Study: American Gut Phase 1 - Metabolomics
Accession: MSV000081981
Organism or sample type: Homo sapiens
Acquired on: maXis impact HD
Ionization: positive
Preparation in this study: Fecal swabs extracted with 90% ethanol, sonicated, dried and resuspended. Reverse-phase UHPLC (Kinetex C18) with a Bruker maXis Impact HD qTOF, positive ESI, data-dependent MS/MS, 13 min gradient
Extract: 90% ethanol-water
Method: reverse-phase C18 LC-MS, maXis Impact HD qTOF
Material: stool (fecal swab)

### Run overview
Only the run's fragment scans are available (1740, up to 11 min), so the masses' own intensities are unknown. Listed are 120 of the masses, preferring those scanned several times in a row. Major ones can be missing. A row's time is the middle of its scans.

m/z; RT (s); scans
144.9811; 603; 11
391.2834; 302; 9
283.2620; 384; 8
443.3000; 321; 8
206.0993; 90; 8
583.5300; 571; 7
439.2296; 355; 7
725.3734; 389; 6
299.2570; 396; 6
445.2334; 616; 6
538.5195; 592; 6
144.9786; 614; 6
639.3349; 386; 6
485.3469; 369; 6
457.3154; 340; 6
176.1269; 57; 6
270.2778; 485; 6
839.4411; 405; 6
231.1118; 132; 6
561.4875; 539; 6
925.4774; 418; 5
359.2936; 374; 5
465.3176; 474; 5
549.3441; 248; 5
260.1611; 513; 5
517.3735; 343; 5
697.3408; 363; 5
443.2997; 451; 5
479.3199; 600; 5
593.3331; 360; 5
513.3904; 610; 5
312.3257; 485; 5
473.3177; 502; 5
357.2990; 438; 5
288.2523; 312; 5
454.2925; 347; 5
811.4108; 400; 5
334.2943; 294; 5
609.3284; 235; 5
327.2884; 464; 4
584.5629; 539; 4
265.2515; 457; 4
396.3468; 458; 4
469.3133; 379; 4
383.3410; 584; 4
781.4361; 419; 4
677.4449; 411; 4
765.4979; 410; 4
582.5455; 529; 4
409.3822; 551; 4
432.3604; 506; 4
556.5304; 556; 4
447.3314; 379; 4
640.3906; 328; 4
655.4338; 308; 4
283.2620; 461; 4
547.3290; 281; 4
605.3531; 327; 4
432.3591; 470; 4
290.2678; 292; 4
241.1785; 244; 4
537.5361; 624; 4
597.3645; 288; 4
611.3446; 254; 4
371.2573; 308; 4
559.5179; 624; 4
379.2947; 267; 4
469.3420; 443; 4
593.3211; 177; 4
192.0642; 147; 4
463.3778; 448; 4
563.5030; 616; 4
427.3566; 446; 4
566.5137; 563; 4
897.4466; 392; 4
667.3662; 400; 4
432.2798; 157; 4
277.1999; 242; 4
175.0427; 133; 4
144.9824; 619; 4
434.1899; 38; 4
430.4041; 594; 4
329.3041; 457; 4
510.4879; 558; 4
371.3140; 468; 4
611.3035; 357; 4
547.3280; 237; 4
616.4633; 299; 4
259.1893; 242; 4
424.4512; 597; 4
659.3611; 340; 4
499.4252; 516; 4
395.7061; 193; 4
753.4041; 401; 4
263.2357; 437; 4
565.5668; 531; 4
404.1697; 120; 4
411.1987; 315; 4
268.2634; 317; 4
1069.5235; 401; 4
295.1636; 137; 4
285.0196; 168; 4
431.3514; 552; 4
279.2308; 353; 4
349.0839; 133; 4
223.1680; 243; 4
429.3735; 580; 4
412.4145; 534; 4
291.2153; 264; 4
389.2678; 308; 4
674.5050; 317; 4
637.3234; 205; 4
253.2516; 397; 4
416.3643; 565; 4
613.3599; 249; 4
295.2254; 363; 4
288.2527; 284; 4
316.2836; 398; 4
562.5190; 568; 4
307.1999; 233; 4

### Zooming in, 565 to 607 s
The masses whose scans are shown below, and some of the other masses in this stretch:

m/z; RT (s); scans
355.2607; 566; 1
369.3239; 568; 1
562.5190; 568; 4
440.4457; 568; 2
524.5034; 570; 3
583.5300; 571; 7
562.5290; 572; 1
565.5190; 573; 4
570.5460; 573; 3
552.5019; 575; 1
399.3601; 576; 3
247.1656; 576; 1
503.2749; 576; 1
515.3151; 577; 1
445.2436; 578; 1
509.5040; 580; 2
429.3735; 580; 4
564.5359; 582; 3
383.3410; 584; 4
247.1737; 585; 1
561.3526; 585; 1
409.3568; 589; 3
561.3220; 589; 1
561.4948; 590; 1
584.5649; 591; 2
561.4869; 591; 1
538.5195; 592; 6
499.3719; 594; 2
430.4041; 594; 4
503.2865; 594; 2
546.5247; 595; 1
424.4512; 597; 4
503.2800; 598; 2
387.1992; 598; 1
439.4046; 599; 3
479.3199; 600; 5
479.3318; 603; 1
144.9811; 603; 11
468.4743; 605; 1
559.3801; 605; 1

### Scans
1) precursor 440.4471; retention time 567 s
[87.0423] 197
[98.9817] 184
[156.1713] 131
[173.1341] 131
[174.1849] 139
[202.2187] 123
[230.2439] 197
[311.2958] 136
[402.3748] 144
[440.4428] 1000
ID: Low-mass fragments fit 174.1849 C10H24NO+, 87.0423 C4H7O2+.

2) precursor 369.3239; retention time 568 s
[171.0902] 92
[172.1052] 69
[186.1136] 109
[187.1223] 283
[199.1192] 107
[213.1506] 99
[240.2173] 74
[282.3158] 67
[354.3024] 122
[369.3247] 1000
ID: Best ion formula, uncertain: C25H41N2+. A better scan would help confirm this.
Assigned peaks: 171.0902 = C11H11N2+ (C14H30 lost) | 187.1223 = C12H15N2+ (C13H26 lost) | 369.3247 = precursor

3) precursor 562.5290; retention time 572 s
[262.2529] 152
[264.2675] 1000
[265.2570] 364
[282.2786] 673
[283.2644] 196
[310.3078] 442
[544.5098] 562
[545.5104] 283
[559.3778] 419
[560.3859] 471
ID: No annotation.

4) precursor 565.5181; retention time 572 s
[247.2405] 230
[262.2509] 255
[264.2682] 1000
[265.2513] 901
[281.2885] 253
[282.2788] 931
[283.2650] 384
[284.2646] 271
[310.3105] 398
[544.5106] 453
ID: Best ion formula, uncertain: C36H69O4+. Some main peaks are unassigned, so the spectrum may be mixed.

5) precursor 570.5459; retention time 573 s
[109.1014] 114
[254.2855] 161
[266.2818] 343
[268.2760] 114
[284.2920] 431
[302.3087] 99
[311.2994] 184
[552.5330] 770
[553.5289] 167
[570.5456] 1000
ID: Likely the lipid Cer 35:0;O3 (C35H71NO4, [M+H]+).
Assigned peaks: 109.1014 = C8H13+ | 266.2818 = C18H36N+ | 284.2920 = C18H38NO+ | 552.5330 = C35H70NO3+ (H2O lost) | 570.5456 = precursor

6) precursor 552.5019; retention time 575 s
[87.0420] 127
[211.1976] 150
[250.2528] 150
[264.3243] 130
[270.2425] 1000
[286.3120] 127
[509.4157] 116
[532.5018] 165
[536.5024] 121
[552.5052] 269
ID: No confident match or formula.

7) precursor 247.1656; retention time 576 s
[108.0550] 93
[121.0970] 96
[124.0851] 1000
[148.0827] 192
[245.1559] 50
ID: Best ion formula, uncertain: C12H19N6+. A better scan would help confirm this.
Assigned peaks: 108.0550 = C5H6N3+ (C7H13N3 lost) | 124.0851 = C6H10N3+ (C6H9N3 lost)

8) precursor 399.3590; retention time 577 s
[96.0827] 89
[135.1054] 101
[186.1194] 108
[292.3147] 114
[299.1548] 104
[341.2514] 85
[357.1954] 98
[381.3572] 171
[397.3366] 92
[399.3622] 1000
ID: The ion is C28H47O+. A better scan would help confirm this.

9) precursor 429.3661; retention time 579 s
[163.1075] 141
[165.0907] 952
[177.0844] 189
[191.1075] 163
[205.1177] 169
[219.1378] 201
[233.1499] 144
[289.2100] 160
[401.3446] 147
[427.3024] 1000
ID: Not annotated.

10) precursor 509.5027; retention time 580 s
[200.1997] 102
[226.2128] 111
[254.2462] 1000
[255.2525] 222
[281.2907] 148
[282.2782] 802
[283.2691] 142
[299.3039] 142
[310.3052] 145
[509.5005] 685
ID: Best ion formula, uncertain: C32H65N2O2+. A better scan would help confirm this.
Ranked candidates for C32H64N2O2 [M+H]+: 11% N-[2-(tetradecanoylamino)ethyl]hexadecanamide, CCCCCCCCCCCCCCCC(=O)NCCNC(=O)CCCCCCCCCCCCC | 3% N-[4-(tetradecanoylamino)butyl]tetradecanamide, CCCCCCCCCCCCCC(=O)NCCCCNC(=O)CCCCCCCCCCCCC | 86% none of these
Assigned peaks: 200.1997 = C12H26NO+ | 254.2462 = C16H32NO+ | 281.2907 = C18H37N2+ | 282.2782 = C18H36NO+ | 299.3039 = C18H39N2O+ | 509.5005 = precursor

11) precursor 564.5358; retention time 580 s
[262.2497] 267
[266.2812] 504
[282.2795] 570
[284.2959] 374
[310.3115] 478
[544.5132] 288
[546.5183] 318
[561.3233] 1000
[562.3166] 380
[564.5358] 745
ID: Best ion formula, uncertain: C36H70NO3+.

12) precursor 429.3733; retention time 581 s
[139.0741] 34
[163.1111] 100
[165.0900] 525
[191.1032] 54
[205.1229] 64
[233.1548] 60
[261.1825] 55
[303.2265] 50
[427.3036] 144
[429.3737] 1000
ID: Candidate ion formulas, none certain: C29H49O2+, score 0.72. If C29H49O2+: peaks explained: 261.1825 C17H25O2+, 165.0900 C10H13O2+, 163.1111 C11H15O+, 139.0741 C8H11O2+.

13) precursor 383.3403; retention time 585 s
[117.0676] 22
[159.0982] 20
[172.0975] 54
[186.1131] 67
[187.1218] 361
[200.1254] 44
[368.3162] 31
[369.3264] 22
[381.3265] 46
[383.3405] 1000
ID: Best ion formula, uncertain: C26H43N2+.
Assigned peaks: 187.1218 = C12H15N2+ (C14H28 lost) | 369.3264 = C25H41N2+ (CH2 lost) | 383.3405 = precursor

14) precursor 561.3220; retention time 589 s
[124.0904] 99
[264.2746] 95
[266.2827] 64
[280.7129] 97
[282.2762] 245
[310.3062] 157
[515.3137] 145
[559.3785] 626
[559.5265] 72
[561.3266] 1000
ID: Mass differences fit CH2O2 to 515.3137.

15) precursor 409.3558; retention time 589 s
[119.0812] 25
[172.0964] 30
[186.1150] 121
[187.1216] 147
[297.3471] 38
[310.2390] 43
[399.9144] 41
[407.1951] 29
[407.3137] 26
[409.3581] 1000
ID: Candidate ion formulas, none certain: C28H45N2+, score 0.27.

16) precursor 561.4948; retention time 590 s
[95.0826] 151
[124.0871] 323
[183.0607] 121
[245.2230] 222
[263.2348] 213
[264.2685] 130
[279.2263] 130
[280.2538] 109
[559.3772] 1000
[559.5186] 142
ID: Best ion formula, uncertain: C33H66N2NaO3+. This ion alone may not settle the call.

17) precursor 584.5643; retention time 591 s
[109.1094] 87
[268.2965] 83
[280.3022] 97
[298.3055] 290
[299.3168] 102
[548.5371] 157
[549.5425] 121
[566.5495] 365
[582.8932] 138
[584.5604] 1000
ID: The ion is C36H74NO4+. A better scan would help confirm this.

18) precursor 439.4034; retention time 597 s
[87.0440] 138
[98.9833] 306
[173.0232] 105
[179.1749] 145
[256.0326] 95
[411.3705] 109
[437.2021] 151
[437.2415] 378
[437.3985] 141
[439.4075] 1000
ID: Mass differences fit C2H4 to 411.3705. Low-mass fragments fit 87.0440 C4H7O2+.

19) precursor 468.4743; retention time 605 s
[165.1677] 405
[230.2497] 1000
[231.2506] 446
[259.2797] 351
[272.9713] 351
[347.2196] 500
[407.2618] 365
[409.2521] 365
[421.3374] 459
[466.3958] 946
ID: Unassigned.

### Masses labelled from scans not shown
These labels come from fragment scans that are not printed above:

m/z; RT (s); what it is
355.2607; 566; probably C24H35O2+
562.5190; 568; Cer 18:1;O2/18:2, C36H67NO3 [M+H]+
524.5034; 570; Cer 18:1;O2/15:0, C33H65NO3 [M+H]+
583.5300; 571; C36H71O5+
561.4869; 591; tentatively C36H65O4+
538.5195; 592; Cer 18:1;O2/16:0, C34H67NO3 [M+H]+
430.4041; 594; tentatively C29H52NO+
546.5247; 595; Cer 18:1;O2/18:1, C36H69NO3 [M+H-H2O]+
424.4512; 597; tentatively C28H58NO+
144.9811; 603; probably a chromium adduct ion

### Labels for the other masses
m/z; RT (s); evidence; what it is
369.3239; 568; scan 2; tentatively C25H41N2+
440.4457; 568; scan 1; unknown
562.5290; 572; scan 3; unknown
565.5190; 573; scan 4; tentatively C36H69O4+ (the spectrum may be mixed)
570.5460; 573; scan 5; likely Cer 35:0;O3, C35H71NO4 [M+H]+
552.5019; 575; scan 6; unknown
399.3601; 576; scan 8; probably C28H47O+
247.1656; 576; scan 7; tentatively C12H19N6+
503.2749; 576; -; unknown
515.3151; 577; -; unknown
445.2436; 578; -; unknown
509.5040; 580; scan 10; tentatively C32H65N2O2+
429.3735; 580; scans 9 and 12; unknown
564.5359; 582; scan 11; tentatively C36H70NO3+
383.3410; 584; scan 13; tentatively C26H43N2+
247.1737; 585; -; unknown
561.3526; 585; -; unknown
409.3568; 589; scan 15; unknown
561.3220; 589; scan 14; unknown
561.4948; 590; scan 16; tentatively C33H66N2NaO3+
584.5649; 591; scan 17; probably C36H74NO4+
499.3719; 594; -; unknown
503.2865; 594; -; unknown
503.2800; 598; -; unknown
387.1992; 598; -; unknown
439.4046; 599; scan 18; unknown
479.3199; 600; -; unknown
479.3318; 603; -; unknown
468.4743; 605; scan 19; unknown
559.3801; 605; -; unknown